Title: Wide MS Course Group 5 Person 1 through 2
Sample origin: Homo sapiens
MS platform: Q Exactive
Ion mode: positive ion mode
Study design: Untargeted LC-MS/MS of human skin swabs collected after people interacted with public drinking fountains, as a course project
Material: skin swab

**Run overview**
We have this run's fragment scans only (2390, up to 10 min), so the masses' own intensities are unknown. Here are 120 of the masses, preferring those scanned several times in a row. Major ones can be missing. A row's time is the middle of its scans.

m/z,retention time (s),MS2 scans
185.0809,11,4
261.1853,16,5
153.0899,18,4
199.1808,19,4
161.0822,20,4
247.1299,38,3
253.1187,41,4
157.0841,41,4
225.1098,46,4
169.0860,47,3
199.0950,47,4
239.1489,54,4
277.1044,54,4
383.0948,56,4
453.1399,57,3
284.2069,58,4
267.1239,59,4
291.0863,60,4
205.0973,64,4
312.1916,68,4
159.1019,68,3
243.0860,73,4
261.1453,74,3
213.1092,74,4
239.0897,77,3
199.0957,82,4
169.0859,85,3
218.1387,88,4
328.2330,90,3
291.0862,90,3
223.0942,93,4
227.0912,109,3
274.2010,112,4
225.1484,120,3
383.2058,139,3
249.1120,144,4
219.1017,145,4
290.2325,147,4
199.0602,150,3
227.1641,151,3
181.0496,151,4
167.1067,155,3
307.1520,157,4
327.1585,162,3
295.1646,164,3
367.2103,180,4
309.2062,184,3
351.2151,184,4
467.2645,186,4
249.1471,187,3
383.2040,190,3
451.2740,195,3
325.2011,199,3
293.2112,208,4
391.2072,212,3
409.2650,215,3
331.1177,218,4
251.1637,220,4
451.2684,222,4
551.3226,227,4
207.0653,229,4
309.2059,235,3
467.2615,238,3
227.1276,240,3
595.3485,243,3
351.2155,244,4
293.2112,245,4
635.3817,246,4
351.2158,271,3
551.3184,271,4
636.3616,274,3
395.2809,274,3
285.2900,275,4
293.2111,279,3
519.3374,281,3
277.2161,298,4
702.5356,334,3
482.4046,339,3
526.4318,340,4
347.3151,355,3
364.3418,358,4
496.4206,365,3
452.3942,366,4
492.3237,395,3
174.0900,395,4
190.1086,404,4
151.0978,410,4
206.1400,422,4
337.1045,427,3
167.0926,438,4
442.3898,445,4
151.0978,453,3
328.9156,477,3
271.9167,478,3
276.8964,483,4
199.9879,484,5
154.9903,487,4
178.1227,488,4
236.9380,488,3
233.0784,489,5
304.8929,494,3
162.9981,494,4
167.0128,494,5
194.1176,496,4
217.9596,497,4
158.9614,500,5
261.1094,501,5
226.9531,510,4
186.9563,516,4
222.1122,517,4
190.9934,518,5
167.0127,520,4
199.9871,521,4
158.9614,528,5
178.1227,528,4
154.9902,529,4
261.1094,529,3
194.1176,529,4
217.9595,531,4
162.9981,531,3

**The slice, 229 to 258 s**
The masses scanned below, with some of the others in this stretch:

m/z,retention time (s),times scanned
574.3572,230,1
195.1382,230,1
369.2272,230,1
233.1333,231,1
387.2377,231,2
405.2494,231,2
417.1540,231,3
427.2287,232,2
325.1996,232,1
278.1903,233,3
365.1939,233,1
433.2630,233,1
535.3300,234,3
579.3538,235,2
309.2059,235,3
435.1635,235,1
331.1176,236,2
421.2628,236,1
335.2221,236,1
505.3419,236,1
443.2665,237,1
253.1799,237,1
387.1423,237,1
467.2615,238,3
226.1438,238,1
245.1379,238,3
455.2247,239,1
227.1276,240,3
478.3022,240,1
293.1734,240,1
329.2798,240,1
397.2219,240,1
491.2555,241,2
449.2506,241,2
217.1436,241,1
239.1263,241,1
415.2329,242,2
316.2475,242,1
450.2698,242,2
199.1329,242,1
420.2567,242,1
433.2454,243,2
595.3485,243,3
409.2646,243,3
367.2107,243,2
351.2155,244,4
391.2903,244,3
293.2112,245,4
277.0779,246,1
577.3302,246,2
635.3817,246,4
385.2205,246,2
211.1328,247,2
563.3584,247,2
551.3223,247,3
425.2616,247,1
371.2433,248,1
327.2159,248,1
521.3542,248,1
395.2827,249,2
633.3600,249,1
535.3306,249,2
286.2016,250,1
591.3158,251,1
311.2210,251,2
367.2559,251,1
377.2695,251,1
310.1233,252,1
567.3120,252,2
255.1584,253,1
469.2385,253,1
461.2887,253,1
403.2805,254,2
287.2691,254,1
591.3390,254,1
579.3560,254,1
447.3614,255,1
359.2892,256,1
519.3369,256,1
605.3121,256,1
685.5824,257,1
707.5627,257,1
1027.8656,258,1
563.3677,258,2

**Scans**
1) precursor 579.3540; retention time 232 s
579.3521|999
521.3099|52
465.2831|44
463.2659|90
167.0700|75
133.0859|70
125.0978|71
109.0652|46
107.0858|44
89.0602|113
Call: Best ion formula, uncertain: C32H51O9+. This scan alone may not settle the call.

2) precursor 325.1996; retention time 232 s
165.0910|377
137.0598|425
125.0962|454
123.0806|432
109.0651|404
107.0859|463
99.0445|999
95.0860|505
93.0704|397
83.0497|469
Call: Fragments: 107.0859 C8H11+, 99.0445 C5H7O2+, 95.0860 C7H11+, 83.0497 C5H7O+. Likely formula C18H28O5 ([M+H]+, ion C18H29O5+).
Ranked candidates for C18H28O5 [M+H]+: Hymeglusin, CC(=CC(=O)O)C=C(C)CC(C)CCCCC1OC(=O)C1CO: 0.09 | CC12CC3OCCCC3OC1CC1OC3CCCOC3CC1O2: 0.05 | other: 0.86

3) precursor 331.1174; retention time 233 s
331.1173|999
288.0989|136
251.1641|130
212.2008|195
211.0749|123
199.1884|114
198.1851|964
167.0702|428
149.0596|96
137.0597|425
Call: Likely formula C18H18O6 ([M+H]+, ion C18H19O6+).

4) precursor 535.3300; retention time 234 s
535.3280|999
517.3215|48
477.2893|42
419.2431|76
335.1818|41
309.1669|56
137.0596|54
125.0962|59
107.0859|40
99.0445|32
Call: Neutral losses: H2O to 517.3215. By mass alone: 107.0859 C8H11+, 99.0445 C5H7O2+.

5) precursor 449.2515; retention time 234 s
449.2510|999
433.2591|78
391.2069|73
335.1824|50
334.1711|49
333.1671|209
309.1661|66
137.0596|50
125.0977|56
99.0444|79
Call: By mass alone: 99.0444 C5H7O2+.

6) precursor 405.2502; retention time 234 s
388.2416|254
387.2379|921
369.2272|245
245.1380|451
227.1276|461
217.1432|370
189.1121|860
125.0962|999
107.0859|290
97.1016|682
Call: Fragments: 387.2379 C20H35O7+, 245.1380 C12H21O5+, 227.1276 C12H19O4+, 217.1432 C11H21O4+, 189.1121 C9H17O4+, 97.1016 C7H13+. Best ion formula, uncertain: C20H37O8+.

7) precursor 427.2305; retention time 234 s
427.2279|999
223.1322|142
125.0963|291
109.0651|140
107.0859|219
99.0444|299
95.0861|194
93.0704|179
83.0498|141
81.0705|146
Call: Tentative formulas, best first: C26H35O3S+ 0.31; C20H36NaO8+ 0.17; C22H35O8+ 0.16. By mass alone: 107.0859 C8H11+, 99.0444 C5H7O2+, 95.0861 C7H11+, 93.0704 C7H9+, 81.0705 C6H9+.

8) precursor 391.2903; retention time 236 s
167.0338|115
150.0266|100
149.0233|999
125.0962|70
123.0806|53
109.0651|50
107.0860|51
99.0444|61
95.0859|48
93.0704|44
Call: By mass alone: 107.0860 C8H11+, 99.0444 C5H7O2+.

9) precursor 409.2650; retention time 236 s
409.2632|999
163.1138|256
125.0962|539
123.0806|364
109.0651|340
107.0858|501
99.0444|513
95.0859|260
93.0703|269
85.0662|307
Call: By mass alone: 109.0651 C7H9O+, 107.0858 C8H11+, 99.0444 C5H7O2+, 95.0859 C7H11+, 93.0703 C7H9+.

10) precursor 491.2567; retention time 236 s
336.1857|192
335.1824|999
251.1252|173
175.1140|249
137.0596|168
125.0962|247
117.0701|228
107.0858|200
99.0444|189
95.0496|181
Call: By mass alone: 117.0701 C9H9+, 107.0858 C8H11+, 99.0444 C5H7O2+, 95.0496 C6H7O+.

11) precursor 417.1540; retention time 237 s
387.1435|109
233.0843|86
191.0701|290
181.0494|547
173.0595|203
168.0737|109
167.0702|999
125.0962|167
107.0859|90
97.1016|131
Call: Likely formula C22H24O8 ([M+H]+, ion C22H25O8+).
Ranked candidates: COc1cc(C2OCC3C(c4cc(OC)c5c(c4)OCO5)OCC23)cc(OC)c1O as [M+H]+: 0.07 | COc1cc(C2OCC3C(c4cc(OC)c(O)c(OC)c4)OCC23)cc(C=O)c1O as [M+H]+: 0.04 | Ciwujiatone, COc1cc(C(=O)C2COC(c3cc(OC)c(O)c(OC)c3)C2CO)cc(OC)c1O as [M+H-H2O]+: 0.04 | 1-Acetoxypinoresinol, COc1cc(C2OCC3(OC(C)=O)C(c4ccc(O)c(OC)c4)OCC23)ccc1O as [M+H]+: 0.04 | other: 0.81

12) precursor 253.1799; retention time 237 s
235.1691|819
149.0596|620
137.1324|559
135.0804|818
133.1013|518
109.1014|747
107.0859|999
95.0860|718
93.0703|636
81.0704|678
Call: Likely formula C15H24O3 ([M+H]+, ion C15H25O3+).

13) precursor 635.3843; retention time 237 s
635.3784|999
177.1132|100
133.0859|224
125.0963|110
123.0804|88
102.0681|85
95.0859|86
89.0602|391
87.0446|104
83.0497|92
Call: By mass alone: 133.0859 C6H13O3+, 95.0859 C7H11+, 89.0602 C4H9O2+, 87.0446 C4H7O2+, 83.0497 C5H7O+. Possible markers: 133.0859 (polyethylene glycol unit), 89.0602 (polyethylene glycol unit).

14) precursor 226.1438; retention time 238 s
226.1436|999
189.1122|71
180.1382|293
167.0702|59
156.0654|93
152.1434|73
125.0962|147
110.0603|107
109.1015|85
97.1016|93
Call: Likely formula C12H19NO3 ([M+H]+, ion C12H20NO3+).

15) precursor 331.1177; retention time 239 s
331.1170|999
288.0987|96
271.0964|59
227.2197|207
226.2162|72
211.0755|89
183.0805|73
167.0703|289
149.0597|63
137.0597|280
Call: Likely formula C18H18O6 ([M+H]+, ion C18H19O6+).

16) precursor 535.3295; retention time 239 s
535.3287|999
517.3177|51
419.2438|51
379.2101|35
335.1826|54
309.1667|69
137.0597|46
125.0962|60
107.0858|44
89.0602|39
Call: By mass alone: 107.0858 C8H11+, 89.0602 C4H9O2+. Possible markers: 89.0602 (polyethylene glycol unit).

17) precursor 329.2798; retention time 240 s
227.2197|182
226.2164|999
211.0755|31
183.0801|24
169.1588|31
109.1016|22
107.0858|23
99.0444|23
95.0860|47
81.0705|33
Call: Peaks explained: 226.2164 C14H28NO+, 95.0860 C7H11+. Composition C18H37N2O3+; not identified further.

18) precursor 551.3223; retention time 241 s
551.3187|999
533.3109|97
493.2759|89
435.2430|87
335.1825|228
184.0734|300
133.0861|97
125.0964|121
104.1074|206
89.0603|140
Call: Neutral losses: H2O to 533.3109. By mass alone: 133.0861 C6H13O3+, 104.1074 C5H14NO+, 89.0603 C4H9O2+. Possible markers: 133.0861 (polyethylene glycol unit), 104.1074 (choline), 89.0603 (polyethylene glycol unit).

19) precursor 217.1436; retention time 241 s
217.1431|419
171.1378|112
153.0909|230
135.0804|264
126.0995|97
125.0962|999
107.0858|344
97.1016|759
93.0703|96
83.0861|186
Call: Assigned ions: 171.1378 C10H19O2+, 153.0909 C9H13O2+, 135.0804 C9H11O+, 107.0858 C8H11+, 97.1016 C7H13+, 83.0861 C6H11+. Composition C11H21O4+; not identified further.

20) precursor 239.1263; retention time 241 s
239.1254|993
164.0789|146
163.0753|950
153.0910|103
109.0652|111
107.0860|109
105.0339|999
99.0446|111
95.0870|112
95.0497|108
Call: By mass alone: 109.0652 C7H9O+, 107.0860 C8H11+, 99.0446 C5H7O2+, 95.0497 C6H7O+.

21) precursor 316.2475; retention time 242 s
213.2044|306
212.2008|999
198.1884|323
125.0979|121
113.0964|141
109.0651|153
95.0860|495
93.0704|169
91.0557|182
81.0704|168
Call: Best ion formula, uncertain: C17H34NO4+. This scan alone may not settle the call.

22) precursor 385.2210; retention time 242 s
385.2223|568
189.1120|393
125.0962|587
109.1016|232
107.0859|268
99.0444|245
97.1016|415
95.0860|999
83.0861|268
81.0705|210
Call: Best ion formula, uncertain: C20H33O7+. This ion alone may not settle the call.

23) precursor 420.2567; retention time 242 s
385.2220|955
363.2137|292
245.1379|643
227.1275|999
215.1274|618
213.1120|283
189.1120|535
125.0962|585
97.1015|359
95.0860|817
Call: Best ion formula, uncertain: C20H38NO8+.

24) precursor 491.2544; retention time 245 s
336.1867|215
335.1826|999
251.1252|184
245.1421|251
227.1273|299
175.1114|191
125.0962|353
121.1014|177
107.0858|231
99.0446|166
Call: By mass alone: 121.1014 C9H13+, 107.0858 C8H11+, 99.0446 C5H7O2+.

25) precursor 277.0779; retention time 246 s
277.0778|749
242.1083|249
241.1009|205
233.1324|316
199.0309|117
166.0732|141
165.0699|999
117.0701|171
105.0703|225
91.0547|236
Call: Fragments: 241.1009 C19H13+, 199.0309 C13H8Cl+, 165.0699 C13H9+, 117.0701 C9H9+, 105.0703 C8H9+, 91.0547 C7H7+. [M+H-H2O]+ of C19H15ClO; best candidate, uncertain: (2-Chlorophenyl)diphenylmethanol, OC(c1ccccc1)(c1ccccc1)c1ccccc1Cl. Class: Triphenyl compounds.
Ranked candidates for C19H15ClO [M+H-H2O]+: (2-Chlorophenyl)diphenylmethanol, OC(c1ccccc1)(c1ccccc1)c1ccccc1Cl: 0.65 | (4-chlorophenyl)-diphenylmethanol, OC(c1ccccc1)(c1ccccc1)c1ccc(Cl)cc1: 0.03 | other: 0.32

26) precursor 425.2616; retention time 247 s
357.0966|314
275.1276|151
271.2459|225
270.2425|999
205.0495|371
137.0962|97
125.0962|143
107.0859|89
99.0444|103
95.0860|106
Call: By mass alone: 137.0962 C9H13O+, 107.0859 C8H11+, 99.0444 C5H7O2+, 95.0860 C7H11+.

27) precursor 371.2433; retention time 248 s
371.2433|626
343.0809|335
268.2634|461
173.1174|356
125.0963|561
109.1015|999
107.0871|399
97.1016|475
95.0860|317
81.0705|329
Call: Tentative formulas, best first: C20H35O6+ 0.38. By mass alone: 173.1174 C9H17O3+, 109.1015 C8H13+, 97.1016 C7H13+, 95.0860 C7H11+, 81.0705 C6H9+.

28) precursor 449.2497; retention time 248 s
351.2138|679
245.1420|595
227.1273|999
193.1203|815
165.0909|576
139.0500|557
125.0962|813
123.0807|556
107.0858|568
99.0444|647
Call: By mass alone: 139.0500 C6H7N2O2+, 107.0858 C8H11+, 99.0444 C5H7O2+.

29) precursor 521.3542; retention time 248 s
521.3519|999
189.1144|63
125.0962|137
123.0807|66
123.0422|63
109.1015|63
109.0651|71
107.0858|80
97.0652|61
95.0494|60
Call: Tentative formulas, best first: C24H49N4O8+ 0.16. By mass alone: 109.1015 C8H13+, 109.0651 C7H9O+, 107.0858 C8H11+, 97.0652 C6H9O+, 95.0494 C6H7O+.

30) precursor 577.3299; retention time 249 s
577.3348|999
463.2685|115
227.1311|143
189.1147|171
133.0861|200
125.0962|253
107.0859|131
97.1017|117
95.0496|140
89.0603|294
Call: By mass alone: 133.0861 C6H13O3+, 107.0859 C8H11+, 97.1017 C7H13+, 95.0496 C6H7O+, 89.0603 C4H9O2+. Possible markers: 133.0861 (polyethylene glycol unit), 89.0603 (polyethylene glycol unit).

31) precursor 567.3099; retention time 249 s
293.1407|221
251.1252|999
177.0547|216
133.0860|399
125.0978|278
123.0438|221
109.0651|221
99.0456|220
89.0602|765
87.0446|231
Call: By mass alone: 133.0860 C6H13O3+, 109.0651 C7H9O+, 89.0602 C4H9O2+, 87.0446 C4H7O2+. Possible markers: 133.0860 (polyethylene glycol unit), 89.0602 (polyethylene glycol unit).

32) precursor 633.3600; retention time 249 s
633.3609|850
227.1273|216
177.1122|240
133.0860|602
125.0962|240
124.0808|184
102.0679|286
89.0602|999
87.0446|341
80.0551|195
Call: Tentative formulas, best first: C33H54NaO10+ 0.16. By mass alone: 133.0860 C6H13O3+, 89.0602 C4H9O2+, 87.0446 C4H7O2+. Possible markers: 133.0860 (polyethylene glycol unit), 89.0602 (polyethylene glycol unit).

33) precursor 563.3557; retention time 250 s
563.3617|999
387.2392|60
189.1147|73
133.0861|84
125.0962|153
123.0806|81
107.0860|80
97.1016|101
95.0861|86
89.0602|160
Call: Tentative formulas, best first: C27H51N2O10+ 0.09. By mass alone: 133.0861 C6H13O3+, 107.0860 C8H11+, 97.1016 C7H13+, 95.0861 C7H11+, 89.0602 C4H9O2+. Possible markers: 133.0861 (polyethylene glycol unit), 89.0602 (polyethylene glycol unit).

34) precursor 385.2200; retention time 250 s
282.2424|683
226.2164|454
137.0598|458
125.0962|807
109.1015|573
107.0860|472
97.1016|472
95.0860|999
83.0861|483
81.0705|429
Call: By mass alone: 109.1015 C8H13+, 107.0860 C8H11+, 97.1016 C7H13+, 95.0860 C7H11+, 83.0861 C6H11+.

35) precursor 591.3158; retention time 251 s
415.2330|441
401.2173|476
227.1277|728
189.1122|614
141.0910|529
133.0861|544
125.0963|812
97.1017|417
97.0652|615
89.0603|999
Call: Tentative formulas, best first: C32H47O10+ 0.79. If right, neutral C32H46O10, [M+H]+. By mass alone: 141.0910 C8H13O2+, 133.0861 C6H13O3+, 97.1017 C7H13+, 97.0652 C6H9O+, 89.0603 C4H9O2+. Possible markers: 133.0861 (polyethylene glycol unit), 89.0603 (polyethylene glycol unit).

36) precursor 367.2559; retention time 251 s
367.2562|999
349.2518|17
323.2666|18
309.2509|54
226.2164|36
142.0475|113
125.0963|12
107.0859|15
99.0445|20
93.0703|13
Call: Tentatively CCCCCCCCCCCC(=O)NCCN(CCO)CC(=O)O or a related isomer (C18H36N2O4, [M+Na]+).

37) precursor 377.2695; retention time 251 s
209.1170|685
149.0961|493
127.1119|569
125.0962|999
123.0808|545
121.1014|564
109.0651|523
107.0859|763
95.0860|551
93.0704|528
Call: Formula only (level 4): ion C23H37O4+; adduct uncertain.

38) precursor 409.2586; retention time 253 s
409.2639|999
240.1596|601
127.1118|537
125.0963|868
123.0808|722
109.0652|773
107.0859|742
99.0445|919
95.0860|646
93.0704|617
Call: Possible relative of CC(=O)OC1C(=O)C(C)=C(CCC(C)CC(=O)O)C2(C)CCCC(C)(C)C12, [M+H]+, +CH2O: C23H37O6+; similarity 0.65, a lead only. Tentative formulas, best first: C23H37O6+ 0.89. By mass alone: 109.0652 C7H9O+, 107.0859 C8H11+, 99.0445 C5H7O2+, 95.0860 C7H11+, 93.0704 C7H9+.

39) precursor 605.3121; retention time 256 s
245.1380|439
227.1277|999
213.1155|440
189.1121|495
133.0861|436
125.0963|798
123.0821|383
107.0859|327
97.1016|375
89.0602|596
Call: By mass alone: 133.0861 C6H13O3+, 107.0859 C8H11+, 97.1016 C7H13+, 89.0602 C4H9O2+. Possible markers: 133.0861 (polyethylene glycol unit), 89.0602 (polyethylene glycol unit).

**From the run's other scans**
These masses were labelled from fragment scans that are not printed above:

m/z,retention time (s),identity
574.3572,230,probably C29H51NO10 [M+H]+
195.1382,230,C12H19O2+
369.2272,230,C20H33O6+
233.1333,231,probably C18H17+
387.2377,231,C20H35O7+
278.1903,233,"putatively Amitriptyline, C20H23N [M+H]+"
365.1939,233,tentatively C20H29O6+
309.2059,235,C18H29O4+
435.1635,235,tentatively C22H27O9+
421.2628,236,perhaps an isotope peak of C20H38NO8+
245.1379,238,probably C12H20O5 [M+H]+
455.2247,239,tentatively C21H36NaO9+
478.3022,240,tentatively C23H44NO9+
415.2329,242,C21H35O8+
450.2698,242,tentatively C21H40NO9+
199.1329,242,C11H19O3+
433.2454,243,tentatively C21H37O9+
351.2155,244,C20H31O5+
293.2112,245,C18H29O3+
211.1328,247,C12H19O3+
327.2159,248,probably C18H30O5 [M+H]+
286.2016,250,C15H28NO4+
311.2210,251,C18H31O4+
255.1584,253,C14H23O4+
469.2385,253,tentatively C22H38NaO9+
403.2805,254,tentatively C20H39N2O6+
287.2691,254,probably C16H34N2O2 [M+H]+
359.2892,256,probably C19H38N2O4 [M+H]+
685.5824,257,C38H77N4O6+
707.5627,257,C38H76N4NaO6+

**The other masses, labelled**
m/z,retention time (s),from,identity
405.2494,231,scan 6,tentatively C20H37O8+
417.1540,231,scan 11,probably C22H24O8 [M+H]+
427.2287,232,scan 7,unlabelled
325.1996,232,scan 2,probably C18H28O5 [M+H]+
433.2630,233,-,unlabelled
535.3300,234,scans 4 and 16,unlabelled
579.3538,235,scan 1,tentatively C32H51O9+
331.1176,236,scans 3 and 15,probably C18H18O6 [M+H]+
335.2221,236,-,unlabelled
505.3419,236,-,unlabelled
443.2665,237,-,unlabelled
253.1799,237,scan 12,probably C15H24O3 [M+H]+
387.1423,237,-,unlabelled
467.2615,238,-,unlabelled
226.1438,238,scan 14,probably C12H19NO3 [M+H]+
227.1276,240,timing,probably [M+H-H2O]+ of the molecule that gives 245.1379 (C12H20O5)
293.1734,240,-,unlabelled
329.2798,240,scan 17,C18H37N2O3+
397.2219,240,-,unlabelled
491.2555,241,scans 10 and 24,unlabelled
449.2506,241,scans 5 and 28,unlabelled
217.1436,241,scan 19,C11H21O4+
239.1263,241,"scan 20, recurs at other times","unlabelled (perhaps background, or a peak's tail)"
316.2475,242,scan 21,tentatively C17H34NO4+
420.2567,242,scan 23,tentatively C20H38NO8+
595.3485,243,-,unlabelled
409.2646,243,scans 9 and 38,unlabelled
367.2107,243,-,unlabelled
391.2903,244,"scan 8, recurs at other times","unlabelled (perhaps background, or a peak's tail)"
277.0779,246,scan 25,"tentatively (2-Chlorophenyl)diphenylmethanol, C19H15ClO [M+H-H2O]+"
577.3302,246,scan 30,unlabelled
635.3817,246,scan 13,unlabelled
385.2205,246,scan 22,tentatively C20H33O7+
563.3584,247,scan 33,unlabelled
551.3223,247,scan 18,unlabelled
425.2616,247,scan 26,unlabelled
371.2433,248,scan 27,unlabelled
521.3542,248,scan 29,unlabelled
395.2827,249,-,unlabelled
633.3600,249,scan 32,unlabelled
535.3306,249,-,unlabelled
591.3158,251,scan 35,unlabelled
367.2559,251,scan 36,"tentatively CCCCCCCCCCCC(=O)NCCN(CCO)CC(=O)O or an isomer, C18H36N2O4 [M+Na]+, usually a lab contaminant"
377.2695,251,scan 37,C23H37O4+
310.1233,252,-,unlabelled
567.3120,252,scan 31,unlabelled
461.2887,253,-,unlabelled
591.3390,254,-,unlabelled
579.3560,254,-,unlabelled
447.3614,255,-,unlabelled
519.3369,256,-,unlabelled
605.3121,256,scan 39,unlabelled
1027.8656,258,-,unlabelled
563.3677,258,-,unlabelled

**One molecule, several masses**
- At 238 s, 2 masses probably come from one molecule, C12H20O5: 245.1379 [M+H]+ and 227.1276 [M+H-H2O]+.